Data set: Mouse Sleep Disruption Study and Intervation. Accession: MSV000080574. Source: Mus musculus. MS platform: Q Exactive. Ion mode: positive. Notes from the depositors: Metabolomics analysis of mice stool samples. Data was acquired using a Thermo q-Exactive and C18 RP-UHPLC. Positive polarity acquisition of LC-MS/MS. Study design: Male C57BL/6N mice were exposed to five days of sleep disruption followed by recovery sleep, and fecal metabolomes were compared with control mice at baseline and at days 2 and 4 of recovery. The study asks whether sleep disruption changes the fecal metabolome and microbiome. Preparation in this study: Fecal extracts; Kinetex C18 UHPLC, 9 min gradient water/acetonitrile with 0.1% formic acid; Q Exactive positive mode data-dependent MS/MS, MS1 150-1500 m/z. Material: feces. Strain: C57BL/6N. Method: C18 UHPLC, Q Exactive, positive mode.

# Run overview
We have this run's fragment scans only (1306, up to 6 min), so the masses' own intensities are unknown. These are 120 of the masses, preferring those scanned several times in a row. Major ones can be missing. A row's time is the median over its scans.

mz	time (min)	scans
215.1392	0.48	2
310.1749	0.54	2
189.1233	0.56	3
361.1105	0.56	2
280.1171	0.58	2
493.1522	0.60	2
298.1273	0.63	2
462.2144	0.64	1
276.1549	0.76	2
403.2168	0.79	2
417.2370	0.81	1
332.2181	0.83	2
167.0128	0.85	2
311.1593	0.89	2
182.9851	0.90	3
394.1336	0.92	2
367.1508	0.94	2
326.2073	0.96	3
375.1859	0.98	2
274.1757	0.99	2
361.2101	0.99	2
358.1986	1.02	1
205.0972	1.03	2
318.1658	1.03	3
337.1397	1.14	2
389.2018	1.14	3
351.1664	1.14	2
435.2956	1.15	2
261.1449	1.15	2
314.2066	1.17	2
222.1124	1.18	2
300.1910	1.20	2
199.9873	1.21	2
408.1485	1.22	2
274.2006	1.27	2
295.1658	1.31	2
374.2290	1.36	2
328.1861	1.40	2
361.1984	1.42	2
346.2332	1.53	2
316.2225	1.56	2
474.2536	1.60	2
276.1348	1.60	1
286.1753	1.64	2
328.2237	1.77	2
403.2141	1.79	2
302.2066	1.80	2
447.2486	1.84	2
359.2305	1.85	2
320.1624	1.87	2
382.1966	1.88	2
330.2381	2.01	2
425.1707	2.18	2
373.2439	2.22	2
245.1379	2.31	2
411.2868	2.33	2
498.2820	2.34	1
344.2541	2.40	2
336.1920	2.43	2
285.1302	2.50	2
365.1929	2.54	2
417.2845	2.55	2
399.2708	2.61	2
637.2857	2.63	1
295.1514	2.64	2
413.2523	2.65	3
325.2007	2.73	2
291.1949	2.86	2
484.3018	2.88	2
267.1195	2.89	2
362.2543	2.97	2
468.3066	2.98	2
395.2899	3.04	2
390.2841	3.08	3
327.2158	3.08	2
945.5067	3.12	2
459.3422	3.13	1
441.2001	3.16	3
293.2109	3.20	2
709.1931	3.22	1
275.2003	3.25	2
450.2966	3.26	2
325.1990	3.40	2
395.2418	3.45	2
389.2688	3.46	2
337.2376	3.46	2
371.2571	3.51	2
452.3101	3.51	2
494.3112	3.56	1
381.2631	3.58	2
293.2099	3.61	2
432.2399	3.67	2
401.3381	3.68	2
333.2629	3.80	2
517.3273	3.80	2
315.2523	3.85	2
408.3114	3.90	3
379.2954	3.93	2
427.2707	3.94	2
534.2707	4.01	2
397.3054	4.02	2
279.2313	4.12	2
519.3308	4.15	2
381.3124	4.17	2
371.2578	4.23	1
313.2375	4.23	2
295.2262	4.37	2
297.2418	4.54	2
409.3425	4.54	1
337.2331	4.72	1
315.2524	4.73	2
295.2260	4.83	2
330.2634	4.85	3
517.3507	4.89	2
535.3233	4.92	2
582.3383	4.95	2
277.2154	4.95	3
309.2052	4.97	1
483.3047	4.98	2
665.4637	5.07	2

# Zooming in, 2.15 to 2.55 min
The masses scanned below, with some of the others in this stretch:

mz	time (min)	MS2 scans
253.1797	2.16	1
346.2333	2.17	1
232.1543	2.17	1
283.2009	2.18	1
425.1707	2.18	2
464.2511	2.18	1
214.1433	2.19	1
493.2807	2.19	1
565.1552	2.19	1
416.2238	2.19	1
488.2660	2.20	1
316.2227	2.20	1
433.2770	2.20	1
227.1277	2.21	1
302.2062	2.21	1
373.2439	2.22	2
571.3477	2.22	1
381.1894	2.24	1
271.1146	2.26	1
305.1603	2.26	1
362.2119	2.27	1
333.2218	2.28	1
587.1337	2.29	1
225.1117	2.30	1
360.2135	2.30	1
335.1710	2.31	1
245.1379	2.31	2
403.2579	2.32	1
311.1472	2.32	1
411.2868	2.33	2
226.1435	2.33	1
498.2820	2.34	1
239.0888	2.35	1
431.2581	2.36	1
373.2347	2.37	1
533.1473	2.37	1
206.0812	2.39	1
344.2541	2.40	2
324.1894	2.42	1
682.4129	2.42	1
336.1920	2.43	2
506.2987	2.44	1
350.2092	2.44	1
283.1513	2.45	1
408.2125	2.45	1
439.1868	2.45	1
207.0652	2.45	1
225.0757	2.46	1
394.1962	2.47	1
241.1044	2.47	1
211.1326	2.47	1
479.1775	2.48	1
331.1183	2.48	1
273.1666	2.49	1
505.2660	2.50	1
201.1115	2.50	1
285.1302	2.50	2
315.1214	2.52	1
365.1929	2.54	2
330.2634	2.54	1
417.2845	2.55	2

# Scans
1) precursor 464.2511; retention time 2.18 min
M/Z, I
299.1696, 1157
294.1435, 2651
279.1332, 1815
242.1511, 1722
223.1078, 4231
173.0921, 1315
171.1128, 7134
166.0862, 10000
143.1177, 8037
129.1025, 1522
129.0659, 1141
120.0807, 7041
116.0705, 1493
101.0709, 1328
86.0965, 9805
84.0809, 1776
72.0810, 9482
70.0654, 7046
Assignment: Fragments with one fitting formula: 129.1025 C6H13N2O+, 120.0807 C8H10N+, 116.0705 C5H10NO2+, 101.0709 C4H9N2O+, 86.0965 C5H12N+, 84.0809 C5H10N+, 72.0810 C4H10N+, 70.0654 C4H8N+. Often a marker: 120.0807 (phenylalanine immonium), 86.0965 (leucine or isoleucine immonium), 84.0809 (lysine or pipecolate immonium); isomers are possible. No formula scored well. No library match.

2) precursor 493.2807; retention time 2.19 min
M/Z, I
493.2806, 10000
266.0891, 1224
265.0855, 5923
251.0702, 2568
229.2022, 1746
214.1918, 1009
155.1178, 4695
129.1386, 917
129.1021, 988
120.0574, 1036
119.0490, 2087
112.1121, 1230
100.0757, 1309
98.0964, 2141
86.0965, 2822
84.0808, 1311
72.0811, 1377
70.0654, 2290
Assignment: Tentatively O=C1C2c3cc(ccc3OC2c2ccc(O)cc2)C2CC(O)=NCCCN1CCCCNCCCN2 or a related isomer (C28H36N4O4, [M+H]+).
Assigned peaks: 70.0654 = C4H8N+; 72.0811 = C4H10N+; 84.0808 = C5H10N+; 86.0965 = C5H12N+; 98.0964 = C6H12N+; 100.0757 = C5H10NO+; 112.1121 = C7H14N+; 119.0490 = C8H7O+; 120.0574 = C8H8O+•; 129.1021 = C6H13N2O+; 129.1386 = C7H17N2+; 155.1178 = C8H15N2O+; 214.1918 = C11H24N3O+; 229.2022 = C11H25N4O+; 251.0702 = C16H11O3+; 265.0855 = C17H13O3+; 493.2806 = C28H37N4O4+ precursor
Structure candidates for C28H36N4O4 [M+H]+, most likely first: 0.35 O=C1C2c3cc(ccc3OC2c2ccc(O)cc2)C2CC(O)=NCCCN1CCCCNCCCN2; 0.12 O=C1CC2NCCCNCCCCN(CCCN1)C(=O)C=Cc1ccc(O)c(c1)Oc1ccc2cc1; 0.11 O=C1CC2NCCCNCCCCN(CCCN1)C(=O)C1c3c(cccc32)OC1c1ccc(O)cc1; 0.06 O=C1CC2NCCCCNCCCN(CCCN1)C(=O)C1c3cc2ccc3OC1c1ccc(O)cc1; 0.36 something else

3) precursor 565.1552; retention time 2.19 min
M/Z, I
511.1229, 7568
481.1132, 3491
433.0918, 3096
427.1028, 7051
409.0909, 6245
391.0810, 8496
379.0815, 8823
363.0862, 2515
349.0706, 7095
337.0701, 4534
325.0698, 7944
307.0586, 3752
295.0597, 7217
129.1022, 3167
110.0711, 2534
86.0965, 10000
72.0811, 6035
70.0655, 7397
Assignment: Neutral losses: 3 H2O to 511.1229. Fragments with one fitting formula: 86.0965 C5H12N+, 72.0811 C4H10N+, 70.0655 C4H8N+. Often a marker: 86.0965 (leucine or isoleucine immonium), 70.0655 (proline immonium); isomers are possible. Tentative formulas, best first: C27H25N4O10+ 0.10. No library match.

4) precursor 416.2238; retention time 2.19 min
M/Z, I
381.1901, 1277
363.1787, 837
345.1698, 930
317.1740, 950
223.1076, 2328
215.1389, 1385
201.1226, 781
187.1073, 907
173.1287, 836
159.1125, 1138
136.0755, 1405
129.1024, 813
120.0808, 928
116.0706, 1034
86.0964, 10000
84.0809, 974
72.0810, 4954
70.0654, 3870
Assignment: Fragments with one fitting formula: 120.0808 C8H10N+, 116.0706 C5H10NO2+, 86.0964 C5H12N+, 84.0809 C5H10N+, 72.0810 C4H10N+, 70.0654 C4H8N+. Often a marker: 86.0964 (leucine or isoleucine immonium), 70.0654 (proline immonium); isomers are possible. No formula scored well. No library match.

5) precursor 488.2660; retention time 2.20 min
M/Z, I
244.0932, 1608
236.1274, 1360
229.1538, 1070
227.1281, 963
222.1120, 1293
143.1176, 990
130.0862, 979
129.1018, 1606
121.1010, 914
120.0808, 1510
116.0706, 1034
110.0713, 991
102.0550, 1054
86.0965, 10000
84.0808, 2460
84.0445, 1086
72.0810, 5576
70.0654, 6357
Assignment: Fragments with one fitting formula: 120.0808 C8H10N+, 116.0706 C5H10NO2+, 102.0550 C4H8NO2+, 86.0965 C5H12N+, 84.0808 C5H10N+, 84.0445 C4H6NO+, 72.0810 C4H10N+, 70.0654 C4H8N+. Often a marker: 120.0808 (phenylalanine immonium), 86.0965 (leucine or isoleucine immonium), 84.0808 (lysine or pipecolate immonium); isomers are possible. No formula scored well. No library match.

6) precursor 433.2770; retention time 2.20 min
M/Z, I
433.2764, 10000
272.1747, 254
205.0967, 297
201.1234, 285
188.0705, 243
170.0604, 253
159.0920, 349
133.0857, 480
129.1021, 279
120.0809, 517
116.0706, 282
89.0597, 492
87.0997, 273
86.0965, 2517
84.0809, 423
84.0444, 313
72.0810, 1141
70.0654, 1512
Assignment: Fragments with one fitting formula: 120.0809 C8H10N+, 116.0706 C5H10NO2+, 89.0597 C4H9O2+, 86.0965 C5H12N+, 84.0809 C5H10N+, 84.0444 C4H6NO+, 72.0810 C4H10N+, 70.0654 C4H8N+. Often a marker: 120.0809 (phenylalanine immonium), 89.0597 (polyethylene glycol unit), 86.0965 (leucine or isoleucine immonium); isomers are possible. No formula scored well. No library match.

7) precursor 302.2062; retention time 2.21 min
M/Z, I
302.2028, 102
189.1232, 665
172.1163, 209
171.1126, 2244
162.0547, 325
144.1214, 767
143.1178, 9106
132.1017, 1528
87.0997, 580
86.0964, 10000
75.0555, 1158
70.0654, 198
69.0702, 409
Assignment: Ion C14H28N3O4+, likely [M+H]+ of C14H27N3O4; structure open.
Assigned peaks: 69.0702 = C5H9+; 75.0555 = C2H7N2O+; 86.0964 = C5H12N+; 132.1017 = C6H14NO2+ loss of C8H14N2O2; 143.1178 = C7H15N2O+ loss of C7H13NO3; 171.1126 = C8H15N2O2+ loss of C6H13NO2; 189.1232 = C8H17N2O3+ loss of C6H11NO
Structure candidates for C14H27N3O4 [M+H]+, most likely first: 0.17 Gly-Ile-Ile, CCC(C)C(NC(=O)C(NC(=O)CN)C(C)CC)C(=O)O; 0.05 Gly-Leu-Ile, CCC(C)C(NC(=O)C(CC(C)C)NC(=O)CN)C(=O)O; 0.04 Gly-Ile-Leu, CCC(C)C(NC(=O)CN)C(=O)NC(CC(C)C)C(=O)O; 0.74 something else

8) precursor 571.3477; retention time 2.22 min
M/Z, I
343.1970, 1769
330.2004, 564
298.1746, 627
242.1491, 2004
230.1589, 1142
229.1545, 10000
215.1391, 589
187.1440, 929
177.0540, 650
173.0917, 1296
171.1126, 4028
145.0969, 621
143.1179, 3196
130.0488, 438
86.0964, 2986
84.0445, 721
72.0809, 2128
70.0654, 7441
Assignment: Ion C26H47N6O8+, likely [M+H]+ of C26H46N6O8; structure open.
Assigned peaks: 70.0654 = C4H8N+; 72.0809 = C4H10N+; 84.0445 = C4H6NO+; 86.0964 = C5H12N+; 143.1179 = C7H15N2O+; 145.0969 = C6H13N2O2+; 171.1126 = C8H15N2O2+; 173.0917 = C7H13N2O3+; 177.0540 = C10H9O3+; 187.1440 = C9H19N2O2+; 215.1391 = C10H19N2O3+; 229.1545 = C11H21N2O3+; 242.1491 = C11H20N3O3+; 343.1970 = C15H27N4O5+

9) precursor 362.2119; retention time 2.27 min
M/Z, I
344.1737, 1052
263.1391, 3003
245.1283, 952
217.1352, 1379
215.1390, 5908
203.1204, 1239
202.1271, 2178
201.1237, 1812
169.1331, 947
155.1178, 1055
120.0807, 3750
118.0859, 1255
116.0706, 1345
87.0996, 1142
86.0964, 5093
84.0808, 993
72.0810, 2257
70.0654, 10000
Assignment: Ion C16H32N3O4S+, likely [M+H]+ of C16H31N3O4S; structure open. A better scan would help confirm this.
Assigned peaks: 70.0654 = C4H8N+; 72.0810 = C4H10N+; 84.0808 = C5H10N+; 86.0964 = C5H12N+; 116.0706 = C5H10NO2+; 118.0859 = C5H12NO2+; 120.0807 = C8H10N+; 155.1178 = C8H15N2O+; 169.1331 = C9H17N2O+ loss of C7H15NO3S; 201.1237 = C9H17N2O3+ loss of C7H15NOS; 202.1271 = C10H20NOS+ loss of C6H12N2O3; 203.1204 = C9H19N2OS+ loss of C7H13NO3; 215.1390 = C10H19N2O3+ loss of C6H13NOS
Structure candidates for C16H31N3O4S [M+H]+, most likely first: 0.08 Met-Ile-Val, CCC(C)C(NC(=O)C(N)CCSC)C(=O)NC(C(=O)O)C(C)C; 0.07 Met-Leu-Val, CSCCC(N)C(=O)NC(CC(C)C)C(=O)NC(C(=O)O)C(C)C; 0.85 something else

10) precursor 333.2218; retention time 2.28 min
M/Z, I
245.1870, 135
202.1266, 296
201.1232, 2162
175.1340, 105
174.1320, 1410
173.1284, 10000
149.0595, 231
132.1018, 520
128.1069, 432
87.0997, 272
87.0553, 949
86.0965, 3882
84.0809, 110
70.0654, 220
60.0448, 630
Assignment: Ion C15H30N3O5+, likely [M+H]+ of C15H29N3O5; structure open. What was isolated is the M+1 isotope of that ion.

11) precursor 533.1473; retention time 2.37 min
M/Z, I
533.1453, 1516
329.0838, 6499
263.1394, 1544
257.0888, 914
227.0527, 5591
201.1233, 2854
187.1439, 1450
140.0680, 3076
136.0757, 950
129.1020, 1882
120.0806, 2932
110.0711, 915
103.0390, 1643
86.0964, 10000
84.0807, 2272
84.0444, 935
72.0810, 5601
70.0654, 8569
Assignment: Fragments with one fitting formula: 120.0806 C8H10N+, 103.0390 C4H7O3+, 86.0964 C5H12N+, 84.0807 C5H10N+, 84.0444 C4H6NO+, 72.0810 C4H10N+, 70.0654 C4H8N+. Often a marker: 120.0806 (phenylalanine immonium), 86.0964 (leucine or isoleucine immonium), 84.0807 (lysine or pipecolate immonium); isomers are possible. No formula scored well. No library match.

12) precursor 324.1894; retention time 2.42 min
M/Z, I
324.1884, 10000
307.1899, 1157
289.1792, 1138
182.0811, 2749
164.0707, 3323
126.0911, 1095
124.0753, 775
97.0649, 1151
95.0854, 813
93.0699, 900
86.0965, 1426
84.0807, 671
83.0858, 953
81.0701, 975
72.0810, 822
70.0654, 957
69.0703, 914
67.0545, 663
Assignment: Best ion formula, uncertain: C14H27N3NaO4+. A better scan would help confirm this.
Assigned peaks: 67.0545 = C5H7+; 69.0703 = C5H9+; 70.0654 = C4H8N+; 72.0810 = C4H10N+; 81.0701 = C6H9+; 83.0858 = C6H11+; 84.0807 = C5H10N+; 86.0965 = C5H12N+; 93.0699 = C7H9+; 95.0854 = C7H11+; 97.0649 = C6H9O+; 124.0753 = C7H10NO+; 126.0911 = C7H12NO+ loss of C7H15N2NaO3; 164.0707 = C9H10NO2+; 182.0811 = C9H12NO3+; 324.1884 = C14H27N3NaO4+ precursor

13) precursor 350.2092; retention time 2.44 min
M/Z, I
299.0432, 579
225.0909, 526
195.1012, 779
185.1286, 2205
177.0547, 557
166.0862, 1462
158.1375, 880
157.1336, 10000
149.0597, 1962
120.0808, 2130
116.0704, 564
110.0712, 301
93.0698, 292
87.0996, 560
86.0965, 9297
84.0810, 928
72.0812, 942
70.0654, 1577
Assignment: Ion C18H28N3O4+, likely [M+H]+ of C18H27N3O4; structure open. Class: Polypeptides.
Assigned peaks: 70.0654 = C4H8N+; 72.0812 = C4H10N+; 84.0810 = C5H10N+; 86.0965 = C5H12N+; 116.0704 = C5H10NO2+; 120.0808 = C8H10N+; 149.0597 = C9H9O2+; 157.1336 = C8H17N2O+ loss of C10H11NO3; 166.0862 = C9H12NO2+ loss of C9H16N2O2; 177.0547 = C10H9O3+ loss of C8H19N3O; 185.1286 = C9H17N2O2+ loss of C9H11NO2; 195.1012 = C11H15O3+ loss of C7H13N3O; 225.0909 = C15H13O2+
Structure candidates for C18H27N3O4 [M+H]+, most likely first: 0.08 Ala-Ile-Phe, CCC(C)C(NC(=O)C(C)N)C(=O)NC(Cc1ccccc1)C(=O)O; 0.05 Leu-Ala-Phe, CC(C)CC(N)C(=O)NC(C)C(=O)NC(Cc1ccccc1)C(=O)O; 0.87 something else

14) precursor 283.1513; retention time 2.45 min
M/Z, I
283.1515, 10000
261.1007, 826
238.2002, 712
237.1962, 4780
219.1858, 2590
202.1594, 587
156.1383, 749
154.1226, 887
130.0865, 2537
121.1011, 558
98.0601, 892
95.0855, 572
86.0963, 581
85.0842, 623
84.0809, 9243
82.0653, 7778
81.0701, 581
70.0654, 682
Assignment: Fragments with one fitting formula: 130.0865 C6H12NO2+, 95.0855 C7H11+, 86.0963 C5H12N+, 84.0809 C5H10N+, 82.0653 C5H8N+, 81.0701 C6H9+, 70.0654 C4H8N+. Often a marker: 84.0809 (lysine or pipecolate immonium); isomers are possible. No formula scored well. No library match.

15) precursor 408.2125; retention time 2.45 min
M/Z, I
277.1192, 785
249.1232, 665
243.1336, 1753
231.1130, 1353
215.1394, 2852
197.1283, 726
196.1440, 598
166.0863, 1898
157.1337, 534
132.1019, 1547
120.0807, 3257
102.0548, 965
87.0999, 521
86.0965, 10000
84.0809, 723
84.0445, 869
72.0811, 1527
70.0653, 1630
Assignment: Tentatively Ile-Glu-Phe, CCC(C)C(N)C(=O)NC(CCC(=O)O)C(=O)NC(Cc1ccccc1)C(=O)O or a related isomer (C20H29N3O6, [M+H]+).
Assigned peaks: 70.0653 = C4H8N+; 72.0811 = C4H10N+; 84.0445 = C4H6NO+; 84.0809 = C5H10N+; 86.0965 = C5H12N+; 102.0548 = C4H8NO2+; 120.0807 = C8H10N+; 132.1019 = C6H14NO2+; 157.1337 = C8H17N2O+; 166.0863 = C9H12NO2+; 196.1440 = C10H18N3O+; 197.1283 = C10H17N2O2+; 215.1394 = C10H19N2O3+ loss of C10H11NO3; 231.1130 = C13H15N2O2+ loss of C7H15NO4; 243.1336 = C11H19N2O4+ loss of C9H11NO2; 249.1232 = C13H17N2O3+ loss of C7H13NO3; 277.1192 = C14H17N2O4+ loss of C6H13NO2
Structure candidates for C20H29N3O6 [M+H]+, most likely first: 0.34 Ile-Glu-Phe, CCC(C)C(N)C(=O)NC(CCC(=O)O)C(=O)NC(Cc1ccccc1)C(=O)O; 0.09 Leu-Glu-Phe, CC(C)CC(N)C(=O)NC(CCC(=O)O)C(=O)NC(Cc1ccccc1)C(=O)O; 0.04 Glu-Ile-Phe, CCC(C)C(NC(=O)C(N)CCC(=O)O)C(=O)NC(Cc1ccccc1)C(=O)O; 0.53 something else

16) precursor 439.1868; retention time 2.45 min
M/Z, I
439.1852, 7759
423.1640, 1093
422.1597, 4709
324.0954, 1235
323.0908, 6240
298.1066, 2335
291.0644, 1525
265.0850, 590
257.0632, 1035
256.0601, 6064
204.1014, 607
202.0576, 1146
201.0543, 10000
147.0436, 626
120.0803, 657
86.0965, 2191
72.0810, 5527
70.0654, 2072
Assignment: Ion C24H27N2O6+, likely [M+H]+ of C24H26N2O6; structure open.
Assigned peaks: 70.0654 = C4H8N+; 72.0810 = C4H10N+; 86.0965 = C5H12N+; 120.0803 = C8H10N+; 147.0436 = C9H7O2+; 201.0543 = C12H9O3+; 204.1014 = C12H14NO2+; 256.0601 = C14H10NO4+ loss of C10H17NO2; 265.0850 = C17H13O3+ loss of C7H14N2O3; 291.0644 = C18H11O4+ loss of C6H16N2O2; 298.1066 = C17H16NO4+ loss of C7H11NO2; 323.0908 = C19H15O5+ loss of C5H12N2O; 422.1597 = C24H24NO6+ loss of NH3; 439.1852 = C24H27N2O6+ precursor

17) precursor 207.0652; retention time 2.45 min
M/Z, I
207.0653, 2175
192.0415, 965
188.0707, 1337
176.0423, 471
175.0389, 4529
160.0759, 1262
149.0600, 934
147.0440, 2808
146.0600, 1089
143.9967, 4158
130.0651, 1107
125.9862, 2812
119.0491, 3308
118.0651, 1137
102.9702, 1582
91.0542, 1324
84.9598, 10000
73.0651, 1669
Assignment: [M+H-H2O]+ of C11H12O5; best candidate, uncertain: Sinapic acid, COc1cc(C=CC(=O)O)cc(OC)c1O. Some main peaks are unassigned, so the spectrum may be mixed.

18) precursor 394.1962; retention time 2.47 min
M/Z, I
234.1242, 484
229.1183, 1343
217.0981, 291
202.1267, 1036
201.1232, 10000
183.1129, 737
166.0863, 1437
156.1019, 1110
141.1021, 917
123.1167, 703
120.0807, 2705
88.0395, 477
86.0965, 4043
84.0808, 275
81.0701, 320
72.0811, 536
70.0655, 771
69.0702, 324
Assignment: Tentatively Asp-Ile-Phe, CCC(C)C(NC(=O)C(N)CC(=O)O)C(=O)NC(Cc1ccccc1)C(=O)O or a related isomer (C19H27N3O6, [M+H]+). Class: Polypeptides.
Assigned peaks: 70.0655 = C4H8N+; 72.0811 = C4H10N+; 86.0965 = C5H12N+; 88.0395 = C3H6NO2+; 120.0807 = C8H10N+; 123.1167 = C9H15+; 141.1021 = C7H13N2O+; 156.1019 = C8H14NO2+; 166.0863 = C9H12NO2+; 183.1129 = C9H15N2O2+; 201.1232 = C9H17N2O3+ loss of C10H11NO3; 229.1183 = C10H17N2O4+ loss of C9H11NO2; 234.1242 = C12H16N3O2+ loss of C7H12O4

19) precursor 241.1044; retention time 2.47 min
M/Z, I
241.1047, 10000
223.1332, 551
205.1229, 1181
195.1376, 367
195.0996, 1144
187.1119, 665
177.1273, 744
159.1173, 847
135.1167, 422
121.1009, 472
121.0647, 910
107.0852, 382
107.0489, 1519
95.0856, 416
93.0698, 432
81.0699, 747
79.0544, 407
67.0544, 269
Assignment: Neutral losses: CH2O2 to 195.0996. Fragments with one fitting formula: 95.0856 C7H11+, 81.0699 C6H9+, 79.0544 C6H7+, 67.0544 C5H7+. No formula scored well. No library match.

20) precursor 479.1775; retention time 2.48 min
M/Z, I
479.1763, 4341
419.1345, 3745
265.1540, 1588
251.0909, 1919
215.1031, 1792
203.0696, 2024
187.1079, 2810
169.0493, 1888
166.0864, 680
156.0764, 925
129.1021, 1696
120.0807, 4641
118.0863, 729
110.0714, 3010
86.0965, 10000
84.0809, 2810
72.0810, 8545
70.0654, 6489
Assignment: Fragments with one fitting formula: 156.0764 C6H10N3O2+, 120.0807 C8H10N+, 118.0863 C5H12NO2+, 86.0965 C5H12N+, 84.0809 C5H10N+, 72.0810 C4H10N+, 70.0654 C4H8N+. Often a marker: 120.0807 (phenylalanine immonium), 86.0965 (leucine or isoleucine immonium), 84.0809 (lysine or pipecolate immonium); isomers are possible. No formula scored well. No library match.

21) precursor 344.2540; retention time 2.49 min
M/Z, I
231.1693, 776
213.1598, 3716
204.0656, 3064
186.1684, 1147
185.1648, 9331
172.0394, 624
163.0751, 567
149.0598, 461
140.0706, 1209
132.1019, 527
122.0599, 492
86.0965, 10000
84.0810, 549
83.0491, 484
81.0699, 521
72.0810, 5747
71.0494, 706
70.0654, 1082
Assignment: Ion C17H34N3O4+, likely [M+H]+ of C17H33N3O4; structure open. Class: Polypeptides.
Assigned peaks: 70.0654 = C4H8N+; 71.0494 = C4H7O+; 72.0810 = C4H10N+; 81.0699 = C6H9+; 83.0491 = C5H7O+; 84.0810 = C5H10N+; 86.0965 = C5H12N+; 122.0599 = C7H8NO+; 132.1019 = C6H14NO2+; 140.0706 = C7H10NO2+; 149.0598 = C9H9O2+; 163.0751 = C10H11O2+; 185.1648 = C10H21N2O+ loss of C7H13NO3; 213.1598 = C11H21N2O2+ loss of C6H13NO2; 231.1693 = C11H23N2O3+ loss of C6H11NO
Structure candidates for C17H33N3O4 [M+H]+, most likely first: 0.06 Val-Ile-Ile, CCC(C)C(NC(=O)C(NC(=O)C(N)C(C)C)C(C)CC)C(=O)O; 0.04 Val-Ile-Leu, CCC(C)C(NC(=O)C(N)C(C)C)C(=O)NC(CC(C)C)C(=O)O; 0.03 Val-Leu-Ile, CCC(C)C(NC(=O)C(CC(C)C)NC(=O)C(N)C(C)C)C(=O)O; 0.87 something else

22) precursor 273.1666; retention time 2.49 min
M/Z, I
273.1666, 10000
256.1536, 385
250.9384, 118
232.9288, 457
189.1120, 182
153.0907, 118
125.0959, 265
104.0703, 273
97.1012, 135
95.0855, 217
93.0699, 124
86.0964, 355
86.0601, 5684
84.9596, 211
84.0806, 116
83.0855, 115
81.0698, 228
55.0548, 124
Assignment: Likely inorganic or metal-containing ion. A better scan would help confirm this.

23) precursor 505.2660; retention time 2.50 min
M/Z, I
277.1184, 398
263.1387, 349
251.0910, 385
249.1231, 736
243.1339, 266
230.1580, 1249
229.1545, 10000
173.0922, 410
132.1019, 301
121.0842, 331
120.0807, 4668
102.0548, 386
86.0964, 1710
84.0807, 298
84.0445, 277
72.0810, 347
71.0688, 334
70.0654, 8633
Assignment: Ion C25H37N4O7+, likely [M+H]+ of C25H36N4O7; structure open.
Assigned peaks: 70.0654 = C4H8N+; 86.0964 = C5H12N+; 120.0807 = C8H10N+; 173.0922 = C7H13N2O3+; 229.1545 = C11H21N2O3+; 249.1231 = C13H17N2O3+

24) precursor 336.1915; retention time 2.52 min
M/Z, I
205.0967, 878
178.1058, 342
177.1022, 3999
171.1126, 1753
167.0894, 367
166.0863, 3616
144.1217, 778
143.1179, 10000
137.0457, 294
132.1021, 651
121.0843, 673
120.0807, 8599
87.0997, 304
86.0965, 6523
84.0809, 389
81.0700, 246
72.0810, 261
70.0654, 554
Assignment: Tentatively Gly-Leu-Phe, CC(C)CC(NC(=O)CN)C(=O)NC(Cc1ccccc1)C(=O)O or a related isomer (C17H25N3O4, [M+H]+). Class: Carboxylic acids and derivatives.
Assigned peaks: 70.0654 = C4H8N+; 86.0965 = C5H12N+; 120.0807 = C8H10N+; 132.1021 = C6H14NO2+; 143.1179 = C7H15N2O+ loss of C10H11NO3; 166.0863 = C9H12NO2+ loss of C8H14N2O2; 171.1126 = C8H15N2O2+ loss of C9H11NO2; 177.1022 = C10H13N2O+ loss of C7H13NO3; 205.0967 = C11H13N2O2+ loss of C6H13NO2
Structure candidates for C17H25N3O4 [M+H]+, most likely first: 0.29 Gly-Leu-Phe, CC(C)CC(NC(=O)CN)C(=O)NC(Cc1ccccc1)C(=O)O; 0.05 Gly-Phe-Leu, CC(C)CC(NC(=O)C(Cc1ccccc1)NC(=O)CN)C(=O)O; 0.05 Gly-Phe-Ile, CCC(C)C(NC(=O)C(Cc1ccccc1)NC(=O)CN)C(=O)O; 0.05 Gly-Ile-Phe, CCC(C)C(NC(=O)CN)C(=O)NC(Cc1ccccc1)C(=O)O; 0.56 something else

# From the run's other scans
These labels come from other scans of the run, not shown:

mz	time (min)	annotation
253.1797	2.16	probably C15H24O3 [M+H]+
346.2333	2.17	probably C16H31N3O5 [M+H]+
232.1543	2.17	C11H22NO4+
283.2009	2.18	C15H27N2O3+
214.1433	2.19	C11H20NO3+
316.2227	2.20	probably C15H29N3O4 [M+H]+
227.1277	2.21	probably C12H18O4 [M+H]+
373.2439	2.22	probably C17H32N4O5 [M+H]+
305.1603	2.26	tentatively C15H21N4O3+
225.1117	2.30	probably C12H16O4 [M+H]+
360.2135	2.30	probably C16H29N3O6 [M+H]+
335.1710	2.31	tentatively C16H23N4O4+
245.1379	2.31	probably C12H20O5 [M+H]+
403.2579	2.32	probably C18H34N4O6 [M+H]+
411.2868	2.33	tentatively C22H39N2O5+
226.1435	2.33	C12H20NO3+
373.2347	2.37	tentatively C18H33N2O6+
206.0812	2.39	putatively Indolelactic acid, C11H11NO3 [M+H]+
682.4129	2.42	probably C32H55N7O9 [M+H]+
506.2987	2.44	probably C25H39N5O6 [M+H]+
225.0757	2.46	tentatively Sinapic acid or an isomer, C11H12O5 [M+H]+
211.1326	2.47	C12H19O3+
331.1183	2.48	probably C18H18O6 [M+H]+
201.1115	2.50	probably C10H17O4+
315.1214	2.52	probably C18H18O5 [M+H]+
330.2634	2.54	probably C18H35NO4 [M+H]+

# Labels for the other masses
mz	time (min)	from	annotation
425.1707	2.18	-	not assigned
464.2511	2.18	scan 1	not assigned
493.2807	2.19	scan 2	tentatively O=C1C2c3cc(ccc3OC2c2ccc(O)cc2)C2CC(O)=NCCCN1CCCCNCCCN2 or an isomer, C28H36N4O4 [M+H]+
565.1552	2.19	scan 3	not assigned
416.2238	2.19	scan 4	not assigned
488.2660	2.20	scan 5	not assigned
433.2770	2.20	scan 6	not assigned
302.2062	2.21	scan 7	probably C14H27N3O4 [M+H]+
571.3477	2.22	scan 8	probably C26H46N6O8 [M+H]+
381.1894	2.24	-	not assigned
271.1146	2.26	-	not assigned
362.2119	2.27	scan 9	probably C16H31N3O4S [M+H]+
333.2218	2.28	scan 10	perhaps an isotope peak of C15H30N3O5+
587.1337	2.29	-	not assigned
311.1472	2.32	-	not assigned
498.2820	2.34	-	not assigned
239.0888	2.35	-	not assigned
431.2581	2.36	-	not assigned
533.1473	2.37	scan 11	not assigned
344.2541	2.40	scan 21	probably C17H33N3O4 [M+H]+
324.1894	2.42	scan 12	tentatively C14H27N3NaO4+
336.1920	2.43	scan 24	tentatively Gly-Leu-Phe or an isomer, C17H25N3O4 [M+H]+
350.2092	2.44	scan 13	probably C18H27N3O4 [M+H]+
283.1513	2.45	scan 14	not assigned
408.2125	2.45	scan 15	tentatively Ile-Glu-Phe or an isomer, C20H29N3O6 [M+H]+
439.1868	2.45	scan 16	probably C24H26N2O6 [M+H]+
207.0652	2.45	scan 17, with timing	probably [M+H-H2O]+ of the molecule that gives 225.0757 (tentatively Sinapic acid or an isomer)
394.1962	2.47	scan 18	tentatively Asp-Ile-Phe or an isomer, C19H27N3O6 [M+H]+
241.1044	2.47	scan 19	not assigned
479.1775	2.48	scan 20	not assigned
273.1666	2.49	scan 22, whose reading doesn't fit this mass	not assigned
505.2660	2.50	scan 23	probably C25H36N4O7 [M+H]+
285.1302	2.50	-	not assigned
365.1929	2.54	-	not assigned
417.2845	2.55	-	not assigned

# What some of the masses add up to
- At 2.46 min, 2 masses probably come from one molecule, tentatively Sinapic acid or an isomer (C11H12O5): 225.0757 [M+H]+ and 207.0652 [M+H-H2O]+.